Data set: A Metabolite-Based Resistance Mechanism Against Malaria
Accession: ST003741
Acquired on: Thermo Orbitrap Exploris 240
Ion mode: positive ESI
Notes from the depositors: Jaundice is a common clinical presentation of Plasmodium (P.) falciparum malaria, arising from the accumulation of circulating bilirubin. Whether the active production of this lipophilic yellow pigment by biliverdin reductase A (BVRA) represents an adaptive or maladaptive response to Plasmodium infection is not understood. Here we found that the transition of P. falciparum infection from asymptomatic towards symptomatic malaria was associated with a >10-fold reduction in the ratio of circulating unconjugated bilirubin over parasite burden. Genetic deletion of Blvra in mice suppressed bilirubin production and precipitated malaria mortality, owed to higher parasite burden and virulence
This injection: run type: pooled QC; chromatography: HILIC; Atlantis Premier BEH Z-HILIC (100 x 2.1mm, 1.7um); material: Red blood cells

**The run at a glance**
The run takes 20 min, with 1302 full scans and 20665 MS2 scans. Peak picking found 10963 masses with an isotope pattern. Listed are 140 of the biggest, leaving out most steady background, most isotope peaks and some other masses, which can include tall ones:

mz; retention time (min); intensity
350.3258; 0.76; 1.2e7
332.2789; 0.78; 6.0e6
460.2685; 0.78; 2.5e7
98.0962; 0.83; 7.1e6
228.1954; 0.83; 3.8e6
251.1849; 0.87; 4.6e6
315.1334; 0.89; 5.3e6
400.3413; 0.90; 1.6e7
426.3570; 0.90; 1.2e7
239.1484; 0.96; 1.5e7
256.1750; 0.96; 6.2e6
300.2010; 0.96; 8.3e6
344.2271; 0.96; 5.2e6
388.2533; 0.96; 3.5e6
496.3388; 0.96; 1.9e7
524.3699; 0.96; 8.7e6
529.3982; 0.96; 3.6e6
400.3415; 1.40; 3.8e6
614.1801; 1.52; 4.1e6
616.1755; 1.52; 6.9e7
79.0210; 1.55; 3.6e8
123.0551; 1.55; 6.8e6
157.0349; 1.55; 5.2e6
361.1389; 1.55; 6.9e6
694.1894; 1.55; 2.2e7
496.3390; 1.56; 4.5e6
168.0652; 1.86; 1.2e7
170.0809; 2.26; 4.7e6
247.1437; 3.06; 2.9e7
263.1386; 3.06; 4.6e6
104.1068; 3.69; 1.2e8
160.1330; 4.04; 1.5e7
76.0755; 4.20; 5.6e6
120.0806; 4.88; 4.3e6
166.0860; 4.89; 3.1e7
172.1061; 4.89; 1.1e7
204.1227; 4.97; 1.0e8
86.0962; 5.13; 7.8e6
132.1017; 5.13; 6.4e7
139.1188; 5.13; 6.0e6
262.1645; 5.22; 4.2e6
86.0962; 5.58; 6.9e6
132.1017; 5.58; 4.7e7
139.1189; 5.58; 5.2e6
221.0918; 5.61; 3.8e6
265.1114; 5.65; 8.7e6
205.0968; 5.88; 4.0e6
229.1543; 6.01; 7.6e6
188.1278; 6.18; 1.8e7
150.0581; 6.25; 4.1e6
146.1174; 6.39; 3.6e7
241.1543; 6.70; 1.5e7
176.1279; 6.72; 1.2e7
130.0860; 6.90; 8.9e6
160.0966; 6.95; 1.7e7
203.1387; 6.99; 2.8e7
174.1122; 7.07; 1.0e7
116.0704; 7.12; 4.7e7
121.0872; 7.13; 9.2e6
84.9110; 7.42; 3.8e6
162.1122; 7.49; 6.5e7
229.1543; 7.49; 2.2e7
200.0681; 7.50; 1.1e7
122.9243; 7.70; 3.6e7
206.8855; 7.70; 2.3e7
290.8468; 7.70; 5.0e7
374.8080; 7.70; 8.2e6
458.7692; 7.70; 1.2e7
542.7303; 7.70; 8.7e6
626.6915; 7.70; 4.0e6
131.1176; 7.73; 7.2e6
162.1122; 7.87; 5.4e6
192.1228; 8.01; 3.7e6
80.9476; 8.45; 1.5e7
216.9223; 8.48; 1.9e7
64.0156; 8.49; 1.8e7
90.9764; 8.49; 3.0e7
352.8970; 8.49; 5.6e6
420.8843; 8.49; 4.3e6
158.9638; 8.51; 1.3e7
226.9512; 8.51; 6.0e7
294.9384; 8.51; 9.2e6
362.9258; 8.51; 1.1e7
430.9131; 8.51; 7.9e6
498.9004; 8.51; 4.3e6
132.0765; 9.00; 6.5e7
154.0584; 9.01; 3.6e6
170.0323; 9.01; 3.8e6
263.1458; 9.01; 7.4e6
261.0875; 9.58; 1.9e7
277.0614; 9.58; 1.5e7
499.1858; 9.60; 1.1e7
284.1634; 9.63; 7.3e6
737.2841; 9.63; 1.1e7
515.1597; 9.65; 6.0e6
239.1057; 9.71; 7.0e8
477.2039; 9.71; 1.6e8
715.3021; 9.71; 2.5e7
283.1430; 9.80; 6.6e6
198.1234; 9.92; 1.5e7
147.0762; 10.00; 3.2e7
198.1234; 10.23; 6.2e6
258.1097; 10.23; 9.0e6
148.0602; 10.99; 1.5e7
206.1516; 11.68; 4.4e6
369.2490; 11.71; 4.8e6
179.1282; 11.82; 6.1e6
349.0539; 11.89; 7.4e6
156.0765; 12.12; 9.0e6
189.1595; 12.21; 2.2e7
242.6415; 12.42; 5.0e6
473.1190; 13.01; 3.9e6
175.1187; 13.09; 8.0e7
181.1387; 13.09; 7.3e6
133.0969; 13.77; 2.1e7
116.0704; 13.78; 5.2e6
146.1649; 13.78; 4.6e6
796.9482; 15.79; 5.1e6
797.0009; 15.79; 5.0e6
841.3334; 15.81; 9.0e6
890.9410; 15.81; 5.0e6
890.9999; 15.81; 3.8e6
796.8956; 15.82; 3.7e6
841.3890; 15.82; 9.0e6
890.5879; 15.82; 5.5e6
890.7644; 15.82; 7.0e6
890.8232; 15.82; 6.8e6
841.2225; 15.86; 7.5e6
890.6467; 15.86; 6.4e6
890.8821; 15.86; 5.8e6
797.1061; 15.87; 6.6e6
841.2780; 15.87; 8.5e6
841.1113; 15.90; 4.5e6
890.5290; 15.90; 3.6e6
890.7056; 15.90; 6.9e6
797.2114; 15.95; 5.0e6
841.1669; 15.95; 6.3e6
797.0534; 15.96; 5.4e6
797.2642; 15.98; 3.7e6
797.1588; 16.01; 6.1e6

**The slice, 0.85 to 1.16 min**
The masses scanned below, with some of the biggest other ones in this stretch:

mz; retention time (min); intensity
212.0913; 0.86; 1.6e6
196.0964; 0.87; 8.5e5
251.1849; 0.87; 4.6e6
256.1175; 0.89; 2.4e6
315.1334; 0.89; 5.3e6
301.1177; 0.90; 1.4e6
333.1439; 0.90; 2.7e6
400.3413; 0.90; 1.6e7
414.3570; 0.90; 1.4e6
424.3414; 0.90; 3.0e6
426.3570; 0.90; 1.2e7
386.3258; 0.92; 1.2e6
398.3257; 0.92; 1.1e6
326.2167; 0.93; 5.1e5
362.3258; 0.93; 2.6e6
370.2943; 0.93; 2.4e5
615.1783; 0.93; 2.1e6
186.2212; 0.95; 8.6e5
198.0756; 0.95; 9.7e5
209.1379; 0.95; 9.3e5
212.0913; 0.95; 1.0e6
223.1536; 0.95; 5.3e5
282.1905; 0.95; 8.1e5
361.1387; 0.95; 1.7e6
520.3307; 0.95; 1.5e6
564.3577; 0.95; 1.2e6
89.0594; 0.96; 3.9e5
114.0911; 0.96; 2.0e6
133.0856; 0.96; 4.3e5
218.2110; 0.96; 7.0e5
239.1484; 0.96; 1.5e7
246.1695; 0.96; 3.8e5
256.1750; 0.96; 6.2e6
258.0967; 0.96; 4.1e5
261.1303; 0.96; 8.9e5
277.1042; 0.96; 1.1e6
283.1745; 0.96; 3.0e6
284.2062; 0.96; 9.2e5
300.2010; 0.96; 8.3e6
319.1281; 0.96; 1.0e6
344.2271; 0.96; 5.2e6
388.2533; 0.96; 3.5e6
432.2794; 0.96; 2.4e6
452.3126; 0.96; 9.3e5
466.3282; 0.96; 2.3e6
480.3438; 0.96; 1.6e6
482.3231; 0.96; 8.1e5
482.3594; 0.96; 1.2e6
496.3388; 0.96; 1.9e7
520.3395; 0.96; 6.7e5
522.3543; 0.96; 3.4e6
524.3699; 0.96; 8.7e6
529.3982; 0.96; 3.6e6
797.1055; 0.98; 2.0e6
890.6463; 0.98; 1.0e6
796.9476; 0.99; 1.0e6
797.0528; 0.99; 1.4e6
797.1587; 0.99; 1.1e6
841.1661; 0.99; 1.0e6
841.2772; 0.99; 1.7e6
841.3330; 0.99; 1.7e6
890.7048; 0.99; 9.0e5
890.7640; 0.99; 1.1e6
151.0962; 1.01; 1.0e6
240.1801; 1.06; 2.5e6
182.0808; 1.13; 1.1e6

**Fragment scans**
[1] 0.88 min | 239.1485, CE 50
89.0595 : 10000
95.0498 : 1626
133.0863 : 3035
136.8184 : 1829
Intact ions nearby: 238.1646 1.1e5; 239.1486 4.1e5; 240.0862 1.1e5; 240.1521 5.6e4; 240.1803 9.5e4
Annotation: Tentatively pentaethylene glycol, OCCOCCOCCOCCOCCO (C10H22O6, [M+H]+). (p = 0.59).
Annotated peaks: 133.0863 C6H13O3+; 95.0498 C6H7O+; 89.0595 C4H9O2+
Chance of each structure for C10H22O6 [M+H]+: pentaethylene glycol, OCCOCCOCCOCCOCCO (0.59); something else (0.41)

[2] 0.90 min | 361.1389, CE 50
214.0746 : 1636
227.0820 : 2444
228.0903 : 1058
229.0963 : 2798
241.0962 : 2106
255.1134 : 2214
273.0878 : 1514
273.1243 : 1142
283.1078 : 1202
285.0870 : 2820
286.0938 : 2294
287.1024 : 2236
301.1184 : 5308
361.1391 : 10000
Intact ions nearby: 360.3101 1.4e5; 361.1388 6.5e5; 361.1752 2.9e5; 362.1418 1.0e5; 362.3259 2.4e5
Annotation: Likely formula C18H20N2O6 ([M+H]+, ion C18H21N2O6+). (p = 0.86).
Annotated peaks: 361.1391 C18H21N2O6+ precursor; 301.1184 C16H17N2O4+; 287.1024 C15H15N2O4+; 286.0938 C15H14N2O4+•; 285.0870 C15H13N2O4+; 283.1078 C16H15N2O3+; 255.1134 C15H15N2O2+; 241.0962 C14H13N2O2+; 229.0963 C13H13N2O2+; 227.0820 C13H11N2O2+

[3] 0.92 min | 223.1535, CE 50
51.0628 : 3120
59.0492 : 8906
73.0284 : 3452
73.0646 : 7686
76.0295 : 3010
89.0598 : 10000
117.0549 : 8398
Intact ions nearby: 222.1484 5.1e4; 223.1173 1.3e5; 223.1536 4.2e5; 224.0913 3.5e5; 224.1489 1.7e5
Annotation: Likely formula C10H22O5 ([M+H]+, ion C10H23O5+). (p = 0.96).
Annotated peaks: 117.0549 C5H9O3+; 89.0598 C4H9O2+; 73.0646 C4H9O+; 73.0284 C3H5O2+; 59.0492 C3H7O+

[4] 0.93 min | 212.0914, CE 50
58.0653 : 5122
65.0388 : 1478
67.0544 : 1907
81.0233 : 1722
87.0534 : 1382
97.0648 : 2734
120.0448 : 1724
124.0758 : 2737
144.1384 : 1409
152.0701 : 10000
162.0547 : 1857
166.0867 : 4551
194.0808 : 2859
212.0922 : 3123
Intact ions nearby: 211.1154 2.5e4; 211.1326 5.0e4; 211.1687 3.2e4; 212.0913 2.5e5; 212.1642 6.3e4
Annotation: Likely formula C10H13NO4 ([M+H]+, ion C10H14NO4+). (p = 0.70).
Annotated peaks: 212.0922 C10H14NO4+ precursor; 194.0808 C10H12NO3+; 166.0867 C9H12NO2+; 162.0547 C9H8NO2+; 152.0701 C8H10NO2+; 124.0758 C7H10NO+; 120.0448 C7H6NO+; 97.0648 C6H9O+; 67.0544 C5H7+; 65.0388 C5H5+; 58.0653 C3H8N+

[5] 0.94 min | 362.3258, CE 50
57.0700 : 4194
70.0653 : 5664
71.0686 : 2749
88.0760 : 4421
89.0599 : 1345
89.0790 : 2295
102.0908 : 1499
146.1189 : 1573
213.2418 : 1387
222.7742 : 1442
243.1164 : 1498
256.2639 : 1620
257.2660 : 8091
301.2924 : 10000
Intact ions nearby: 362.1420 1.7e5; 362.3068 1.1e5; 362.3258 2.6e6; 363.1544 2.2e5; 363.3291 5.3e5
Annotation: Likely formula C20H44NO4 ([M]+, ion C20H44NO4+). Much of the strong signal is not assigned to this ion.

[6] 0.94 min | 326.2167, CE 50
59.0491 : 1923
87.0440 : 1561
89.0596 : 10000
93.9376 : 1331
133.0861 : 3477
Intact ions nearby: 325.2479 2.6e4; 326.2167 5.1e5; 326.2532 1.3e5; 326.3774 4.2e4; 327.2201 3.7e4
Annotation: Composition C14H32NO7+; not identified further. (p = 0.93).
Annotated peaks: 133.0861 C6H13O3+; 89.0596 C4H9O2+; 87.0440 C4H7O2+; 59.0491 C3H7O+

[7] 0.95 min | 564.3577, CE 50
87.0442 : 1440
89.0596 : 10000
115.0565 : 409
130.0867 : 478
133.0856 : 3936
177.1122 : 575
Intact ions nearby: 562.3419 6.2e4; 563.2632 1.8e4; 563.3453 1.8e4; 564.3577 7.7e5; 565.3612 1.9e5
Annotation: Best structure, with high confidence: dodecaethylene glycol, OCCOCCOCCOCCOCCOCCOCCOCCOCCOCCOCCOCCO (C24H50O13, [M+NH4]+). (p = 0.96).
Annotated peaks: 177.1122 C8H17O4+ from *CCOCCOCCOCCO; 133.0856 C6H13O3+ from *CCOCCOCCO; 89.0596 C4H9O2+ from *CCOCCO; 87.0442 C4H7O2+
Chance of each structure for C24H50O13 [M+NH4]+: dodecaethylene glycol, OCCOCCOCCOCCOCCOCCOCCOCCOCCOCCOCCOCCO (0.96); something else (0.04)

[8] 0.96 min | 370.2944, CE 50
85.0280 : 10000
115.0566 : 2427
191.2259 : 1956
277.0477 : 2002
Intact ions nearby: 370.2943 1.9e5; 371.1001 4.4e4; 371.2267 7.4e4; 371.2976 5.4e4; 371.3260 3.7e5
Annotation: Composition C21H40NO4+; not identified further. (p = 0.94).
Annotated peaks: 85.0280 C4H5O2+

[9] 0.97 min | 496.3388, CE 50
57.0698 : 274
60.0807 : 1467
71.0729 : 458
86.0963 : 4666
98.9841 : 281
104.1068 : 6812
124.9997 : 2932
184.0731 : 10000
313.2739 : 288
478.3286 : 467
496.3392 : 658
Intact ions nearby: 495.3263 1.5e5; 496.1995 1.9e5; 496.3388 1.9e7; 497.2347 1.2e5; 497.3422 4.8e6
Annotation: Lipid: LPC 16:0 (C24H50NO7P, [M+H]+). The spectrum gives chain length, not branching or attachment site.
Annotated peaks: 496.3392 C24H51NO7P+ precursor; 478.3286 C24H49NO6P+; 184.0731 C5H15NO4P+; 124.9997 C2H6O4P+; 104.1068 C5H14NO+; 86.0963 C5H12N+; 60.0807 C3H10N+

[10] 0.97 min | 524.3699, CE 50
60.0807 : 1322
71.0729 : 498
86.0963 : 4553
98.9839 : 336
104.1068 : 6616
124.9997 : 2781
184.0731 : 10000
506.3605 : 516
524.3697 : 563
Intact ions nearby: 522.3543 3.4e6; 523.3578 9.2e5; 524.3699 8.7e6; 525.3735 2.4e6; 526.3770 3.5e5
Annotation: LPC 18:0, C26H54NO7P, [M+H]+; lysophosphatidylcholine by its class-specific fragments.
Annotated peaks: 524.3697 C26H55NO7P+ precursor; 506.3605 C26H53NO6P+; 184.0731 C5H15NO4P+; 124.9997 C2H6O4P+; 104.1068 C5H14NO+; 86.0963 C5H12N+; 60.0807 C3H10N+

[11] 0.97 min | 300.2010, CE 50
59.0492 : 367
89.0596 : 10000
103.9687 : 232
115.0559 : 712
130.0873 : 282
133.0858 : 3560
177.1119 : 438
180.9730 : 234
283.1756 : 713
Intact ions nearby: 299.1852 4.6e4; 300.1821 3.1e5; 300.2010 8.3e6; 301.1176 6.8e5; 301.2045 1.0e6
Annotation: Best structure, with high confidence: Hexaethylene glycol, OCCOCCOCCOCCOCCOCCO (C12H26O7, [M+NH4]+). (p = 0.92).
Annotated peaks: 283.1756 C12H27O7+; 133.0858 C6H13O3+ from *CCOCCOCCO; 89.0596 C4H9O2+ from *CCOCCO
Chance of each structure for C12H26O7 [M+NH4]+: Hexaethylene glycol, OCCOCCOCCOCCOCCOCCO (0.92); something else (0.08)

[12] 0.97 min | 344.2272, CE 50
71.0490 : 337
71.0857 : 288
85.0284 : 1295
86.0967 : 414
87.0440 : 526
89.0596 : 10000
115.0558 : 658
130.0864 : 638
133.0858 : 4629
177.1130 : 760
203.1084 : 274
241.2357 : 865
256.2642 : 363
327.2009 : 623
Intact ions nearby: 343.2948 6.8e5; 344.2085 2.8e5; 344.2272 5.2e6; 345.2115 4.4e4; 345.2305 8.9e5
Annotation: Best structure, with high confidence: heptaethylene glycol, OCCOCCOCCOCCOCCOCCOCCO (C14H30O8, [M+NH4]+). (p = 0.92).
Annotated peaks: 327.2009 C14H31O8+; 133.0858 C6H13O3+ from *CCOCCOCCO; 89.0596 C4H9O2+ from *CCOCCO; 87.0440 C4H7O2+; 85.0284 C4H5O2+
Chance of each structure for C14H30O8 [M+NH4]+: heptaethylene glycol, OCCOCCOCCOCCOCCOCCOCCO (0.92); something else (0.08)

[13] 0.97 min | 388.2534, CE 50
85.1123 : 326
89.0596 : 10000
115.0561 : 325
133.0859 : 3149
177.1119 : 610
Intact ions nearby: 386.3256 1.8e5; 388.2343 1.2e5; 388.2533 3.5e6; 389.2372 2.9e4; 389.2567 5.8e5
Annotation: Best structure, with high confidence: Octaethylene glycol, OCCOCCOCCOCCOCCOCCOCCOCCO (C16H34O9, [M+NH4]+). (p = 0.91).
Annotated peaks: 177.1119 C8H17O4+ from *CCOCCOCCOCCO; 133.0859 C6H13O3+ from *CCOCCOCCO; 89.0596 C4H9O2+ from *CCOCCO
Chance of each structure for C16H34O9 [M+NH4]+: Octaethylene glycol, OCCOCCOCCOCCOCCOCCOCCOCCO (0.91); something else (0.09)

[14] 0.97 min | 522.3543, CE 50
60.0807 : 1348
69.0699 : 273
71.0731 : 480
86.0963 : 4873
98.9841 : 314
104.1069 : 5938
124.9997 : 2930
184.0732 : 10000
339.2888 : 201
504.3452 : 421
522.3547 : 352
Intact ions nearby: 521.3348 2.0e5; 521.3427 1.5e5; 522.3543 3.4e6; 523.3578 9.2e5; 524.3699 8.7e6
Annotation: LPC 18:1, C26H52NO7P, [M+H]+; lysophosphatidylcholine by its class-specific fragments. The chain is known only by its carbons and double bonds.
Annotated peaks: 522.3547 C26H53NO7P+ precursor; 504.3452 C26H51NO6P+; 184.0732 C5H15NO4P+; 124.9997 C2H6O4P+; 104.1069 C5H14NO+; 86.0963 C5H12N+; 60.0807 C3H10N+

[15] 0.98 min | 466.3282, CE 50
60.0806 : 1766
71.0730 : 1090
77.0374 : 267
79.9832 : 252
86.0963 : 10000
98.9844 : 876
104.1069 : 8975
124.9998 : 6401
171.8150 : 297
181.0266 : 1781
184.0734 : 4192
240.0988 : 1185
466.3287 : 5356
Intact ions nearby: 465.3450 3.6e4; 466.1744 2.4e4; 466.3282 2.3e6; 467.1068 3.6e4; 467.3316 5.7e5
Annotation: [M+H]+ of LPC O-15:1, C23H48NO6P. (p = 0.99).
Annotated peaks: 466.3287 C23H49NO6P+ precursor; 240.0988 C8H19NO5P+; 184.0734 C5H15NO4P+; 181.0266 C5H10O5P+; 124.9998 C2H6O4P+; 104.1069 C5H14NO+; 98.9844 H4O4P+; 86.0963 C5H12N+; 60.0806 C3H10N+

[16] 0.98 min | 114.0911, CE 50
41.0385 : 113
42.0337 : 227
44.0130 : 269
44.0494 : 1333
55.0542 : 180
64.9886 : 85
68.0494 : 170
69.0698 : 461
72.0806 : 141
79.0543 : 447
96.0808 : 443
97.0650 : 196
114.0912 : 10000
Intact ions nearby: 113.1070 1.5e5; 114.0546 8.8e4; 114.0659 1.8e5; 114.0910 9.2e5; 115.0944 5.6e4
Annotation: [M+H]+ of C6H11NO, probably Caprolactam, OC1=NCCCCC1. (p = 0.80).
Annotated peaks: 114.0912 C6H12NO+ precursor; 97.0650 C6H9O+; 96.0808 C6H10N+; 79.0543 C6H7+; 72.0806 C4H10N+; 69.0698 C5H9+; 68.0494 C4H6N+; 55.0542 C4H7+; 44.0494 C2H6N+; 44.0130 CH2NO+; 42.0337 C2H4N+; 41.0385 C3H5+
Chance of each structure for C6H11NO [M+H]+: Caprolactam, OC1=NCCCCC1 (0.80); Cyclohexanone oxime, ON=C1CCCCC1 (0.09); something else (0.11)

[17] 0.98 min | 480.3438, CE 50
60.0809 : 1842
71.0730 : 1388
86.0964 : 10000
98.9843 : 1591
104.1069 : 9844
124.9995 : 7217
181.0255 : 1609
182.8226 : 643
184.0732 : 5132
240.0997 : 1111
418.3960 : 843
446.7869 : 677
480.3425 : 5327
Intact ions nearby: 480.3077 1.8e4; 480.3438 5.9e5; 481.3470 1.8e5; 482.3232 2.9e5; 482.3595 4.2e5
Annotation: Likely formula C24H50NO6P ([M+H]+, ion C24H51NO6P+). (p = 0.94).
Annotated peaks: 480.3425 C24H51NO6P+ precursor; 240.0997 C8H19NO5P+; 184.0732 C5H15NO4P+; 181.0255 C5H10O5P+; 124.9995 C2H6O4P+; 104.1069 C5H14NO+; 98.9843 H4O4P+; 86.0964 C5H12N+; 60.0809 C3H10N+

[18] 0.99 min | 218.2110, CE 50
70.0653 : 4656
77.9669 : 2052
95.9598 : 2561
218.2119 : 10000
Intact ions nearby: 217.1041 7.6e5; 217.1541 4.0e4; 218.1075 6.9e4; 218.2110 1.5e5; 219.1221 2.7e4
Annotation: Composition C12H28NO2+; not identified further. (p = 0.93).
Annotated peaks: 218.2119 C12H28NO2+ precursor; 70.0653 C4H8N+
Chance of each structure for C12H24O2 [M+NH4]+: Dodecanoic acid, CCCCCCCCCCCC(=O)O (0.06); Ethyl decanoate, CCCCCCCCCC(=O)OCC (0.06); Methyl undecanoate, CCCCCCCCCCC(=O)OC (0.05); something else (0.83)

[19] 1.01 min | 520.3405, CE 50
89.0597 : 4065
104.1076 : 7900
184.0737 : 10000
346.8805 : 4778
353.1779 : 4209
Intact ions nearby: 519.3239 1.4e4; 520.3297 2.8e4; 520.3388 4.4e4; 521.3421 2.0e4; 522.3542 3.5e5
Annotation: Fragments are those of a lysophosphatidylcholine. Mass fits LPC 18:2, C26H50NO7P, as [M+H]+.
Annotated peaks: 184.0737 C5H15NO4P+; 104.1076 C5H14NO+

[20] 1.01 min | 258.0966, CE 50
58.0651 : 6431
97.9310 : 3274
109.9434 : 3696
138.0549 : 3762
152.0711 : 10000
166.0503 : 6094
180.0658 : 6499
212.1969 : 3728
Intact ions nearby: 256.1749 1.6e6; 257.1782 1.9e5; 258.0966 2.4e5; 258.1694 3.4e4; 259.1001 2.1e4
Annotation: Composition C11H16NO6+; not identified further. This ion alone may not settle the call. (p = 0.97).
Annotated peaks: 180.0658 C9H10NO3+; 166.0503 C8H8NO3+; 152.0711 C8H10NO2+; 138.0549 C7H8NO2+; 58.0651 C3H8N+

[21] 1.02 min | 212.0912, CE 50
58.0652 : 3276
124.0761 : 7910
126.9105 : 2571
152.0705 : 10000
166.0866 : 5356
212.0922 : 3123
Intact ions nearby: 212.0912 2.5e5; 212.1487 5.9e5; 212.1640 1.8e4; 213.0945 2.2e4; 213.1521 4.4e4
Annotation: Likely formula C10H13NO4 ([M+H]+, ion C10H14NO4+). (p = 0.74) The spectrum may be mixed.
Annotated peaks: 212.0922 C10H14NO4+ precursor; 166.0866 C9H12NO2+; 152.0705 C8H10NO2+; 124.0761 C7H10NO+; 58.0652 C3H8N+

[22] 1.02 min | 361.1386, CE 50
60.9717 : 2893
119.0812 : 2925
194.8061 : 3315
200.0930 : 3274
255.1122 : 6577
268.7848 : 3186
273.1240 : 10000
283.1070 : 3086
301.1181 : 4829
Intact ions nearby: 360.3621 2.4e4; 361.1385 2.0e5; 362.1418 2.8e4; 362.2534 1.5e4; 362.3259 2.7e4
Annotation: Tentative composition C18H21N2O6+. This scan alone may not settle the call. (p = 0.70).
Annotated peaks: 301.1181 C16H17N2O4+; 283.1070 C16H15N2O3+; 273.1240 C15H17N2O3+; 255.1122 C15H15N2O2+; 119.0812 C4H11N2O2+

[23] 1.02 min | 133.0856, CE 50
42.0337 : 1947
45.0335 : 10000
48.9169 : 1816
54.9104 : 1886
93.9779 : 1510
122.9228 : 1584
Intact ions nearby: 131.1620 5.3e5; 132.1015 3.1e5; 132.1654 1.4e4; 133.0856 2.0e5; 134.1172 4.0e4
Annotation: Elutes with scan 7, whose fragments include this mass, so it may be a piece broken off in the ion source. Going by this scan only: Composition C6H13O3+; not identified further. Possibly formed in the source. (p = 0.97).
Annotated peaks: 45.0335 C2H5O+

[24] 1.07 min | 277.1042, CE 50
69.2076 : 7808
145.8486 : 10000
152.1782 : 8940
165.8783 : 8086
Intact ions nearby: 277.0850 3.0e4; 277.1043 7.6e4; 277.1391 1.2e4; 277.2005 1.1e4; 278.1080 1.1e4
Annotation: Elutes with scan 1, and the two masses fit one molecule, C10H22O6, as [M+H]+ there and [M+K]+ here. That would make the ion C10H22KO6+.

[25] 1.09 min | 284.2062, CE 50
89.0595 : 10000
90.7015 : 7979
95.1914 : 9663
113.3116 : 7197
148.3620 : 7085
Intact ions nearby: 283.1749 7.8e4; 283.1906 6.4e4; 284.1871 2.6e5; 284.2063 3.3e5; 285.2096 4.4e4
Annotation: Tentative composition C12H30NO6+. This scan alone may not settle the call. Much of the strong signal is not assigned to this ion.

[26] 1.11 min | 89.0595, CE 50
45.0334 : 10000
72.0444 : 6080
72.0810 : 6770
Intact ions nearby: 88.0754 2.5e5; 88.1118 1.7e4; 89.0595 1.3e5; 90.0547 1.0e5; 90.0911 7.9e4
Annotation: Composition C4H9O2+; not identified further. This scan alone may not settle the call.

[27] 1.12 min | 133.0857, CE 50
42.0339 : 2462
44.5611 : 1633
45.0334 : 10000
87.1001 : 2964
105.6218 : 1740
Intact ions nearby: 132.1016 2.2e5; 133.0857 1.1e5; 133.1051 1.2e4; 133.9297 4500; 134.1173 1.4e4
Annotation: Elutes with scan 7, whose fragments include this mass, so it may be a piece broken off in the ion source. From this scan alone: Likely formula C6H12O3 ([M+H]+, ion C6H13O3+). (p = 0.96).
Annotated peaks: 45.0334 C2H5O+
Chance of each structure for C6H12O3 [M+H]+: 2-hydroxy-3-methylpentanoic acid, CCC(C)C(O)C(=O)O (0.08); Paraldehyde, CC1OC(C)OC(C)O1 (0.08); 2-Hydroxy-4-methylpentanoic acid, CC(C)CC(O)C(=O)O (0.08); Hydroxycaproic acid, CCCCC(O)C(=O)O (0.06); 2-Ethyl-2-Hydroxybutyric acid, CCC(O)(CC)C(=O)O (0.03); something else (0.67)

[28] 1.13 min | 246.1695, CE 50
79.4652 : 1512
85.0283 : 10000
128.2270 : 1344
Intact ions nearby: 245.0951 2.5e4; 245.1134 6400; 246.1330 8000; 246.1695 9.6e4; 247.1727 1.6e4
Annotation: Composition C12H24NO4+; not identified further. This scan alone may not settle the call. (p = 0.97).
Annotated peaks: 85.0283 C4H5O2+

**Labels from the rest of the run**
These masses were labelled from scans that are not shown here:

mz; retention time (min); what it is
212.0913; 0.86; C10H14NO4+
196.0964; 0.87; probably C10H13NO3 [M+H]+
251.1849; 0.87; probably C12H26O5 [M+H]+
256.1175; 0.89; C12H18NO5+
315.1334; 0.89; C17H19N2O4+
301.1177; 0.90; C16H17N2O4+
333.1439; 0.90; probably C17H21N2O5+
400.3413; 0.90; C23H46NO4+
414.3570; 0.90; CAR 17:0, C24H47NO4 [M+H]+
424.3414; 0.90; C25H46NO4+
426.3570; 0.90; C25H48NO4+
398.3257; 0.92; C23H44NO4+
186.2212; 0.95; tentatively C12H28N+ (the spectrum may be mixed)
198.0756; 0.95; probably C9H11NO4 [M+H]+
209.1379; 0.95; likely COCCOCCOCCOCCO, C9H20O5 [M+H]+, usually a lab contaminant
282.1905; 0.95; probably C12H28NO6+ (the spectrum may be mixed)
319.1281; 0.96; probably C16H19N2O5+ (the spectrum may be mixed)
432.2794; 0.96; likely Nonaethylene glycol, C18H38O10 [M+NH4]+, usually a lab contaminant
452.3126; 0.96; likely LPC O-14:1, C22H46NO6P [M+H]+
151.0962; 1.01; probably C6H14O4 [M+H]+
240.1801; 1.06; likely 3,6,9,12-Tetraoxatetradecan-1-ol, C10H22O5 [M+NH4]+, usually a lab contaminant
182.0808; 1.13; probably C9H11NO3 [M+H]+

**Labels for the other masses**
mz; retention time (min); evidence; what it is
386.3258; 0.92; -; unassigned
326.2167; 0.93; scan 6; C14H32NO7+
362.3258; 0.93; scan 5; probably C20H44NO4 [M]+ (the spectrum may be mixed)
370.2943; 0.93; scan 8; C21H40NO4+
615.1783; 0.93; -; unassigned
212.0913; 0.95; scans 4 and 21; probably C10H13NO4 [M+H]+
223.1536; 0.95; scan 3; probably C10H22O5 [M+H]+
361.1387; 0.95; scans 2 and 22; probably C18H20N2O6 [M+H]+
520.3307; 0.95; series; probably a PEG-type polymer or detergent, in a series with steps of C2H4O
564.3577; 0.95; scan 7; dodecaethylene glycol, C24H50O13 [M+NH4]+, usually a lab contaminant
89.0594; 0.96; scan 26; probably C4H9O2+
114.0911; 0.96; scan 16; likely Caprolactam, C6H11NO [M+H]+, usually a lab contaminant
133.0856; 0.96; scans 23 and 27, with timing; C6H13O3+, probably an in-source fragment of the molecule that gives 300.2010 (Hexaethylene glycol), usually a lab contaminant
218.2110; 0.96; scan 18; C12H28NO2+
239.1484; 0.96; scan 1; tentatively pentaethylene glycol, C10H22O6 [M+H]+, usually a lab contaminant
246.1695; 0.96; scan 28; probably C12H24NO4+
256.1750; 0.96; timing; probably [M+NH4]+ of the molecule that gives 239.1484 (tentatively pentaethylene glycol), usually a lab contaminant
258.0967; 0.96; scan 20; probably C11H16NO6+
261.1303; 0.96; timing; probably [M+Na]+ of the molecule that gives 239.1484 (tentatively pentaethylene glycol), usually a lab contaminant
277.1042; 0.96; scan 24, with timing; probably [M+K]+ of the molecule that gives 239.1484 (tentatively pentaethylene glycol), usually a lab contaminant
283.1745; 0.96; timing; probably [M+H]+ of the molecule that gives 300.2010 (Hexaethylene glycol), usually a lab contaminant
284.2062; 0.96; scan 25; tentatively C12H30NO6+ (the spectrum may be mixed)
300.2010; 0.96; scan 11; Hexaethylene glycol, C12H26O7 [M+NH4]+, usually a lab contaminant
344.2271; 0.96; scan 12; heptaethylene glycol, C14H30O8 [M+NH4]+, usually a lab contaminant
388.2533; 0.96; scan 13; Octaethylene glycol, C16H34O9 [M+NH4]+, usually a lab contaminant
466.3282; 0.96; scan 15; LPC O-15:1, C23H48NO6P [M+H]+
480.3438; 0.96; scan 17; probably C24H50NO6P [M+H]+
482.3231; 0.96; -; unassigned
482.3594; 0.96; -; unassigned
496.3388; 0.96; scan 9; LPC 16:0, C24H50NO7P [M+H]+
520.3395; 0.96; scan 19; LPC 18:2, C26H50NO7P [M+H]+
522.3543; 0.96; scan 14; LPC 18:1, C26H52NO7P [M+H]+
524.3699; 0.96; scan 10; LPC 18:0, C26H54NO7P [M+H]+
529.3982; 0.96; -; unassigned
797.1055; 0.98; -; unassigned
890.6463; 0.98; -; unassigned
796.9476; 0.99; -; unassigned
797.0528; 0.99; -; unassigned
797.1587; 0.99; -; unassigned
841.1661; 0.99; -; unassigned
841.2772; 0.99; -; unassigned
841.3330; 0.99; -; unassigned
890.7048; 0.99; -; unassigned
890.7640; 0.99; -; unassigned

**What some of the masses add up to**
- At 0.96 min, 3 masses probably come from one molecule, Hexaethylene glycol (C12H26O7), usually a lab contaminant: 300.2010 [M+NH4]+, 283.1745 [M+H]+ and 133.0856 fragment.
- At 0.96 min, 4 masses probably come from one molecule, tentatively pentaethylene glycol (C10H22O6), usually a lab contaminant: 239.1484 [M+H]+, 261.1303 [M+Na]+, 256.1750 [M+NH4]+ and 277.1042 [M+K]+.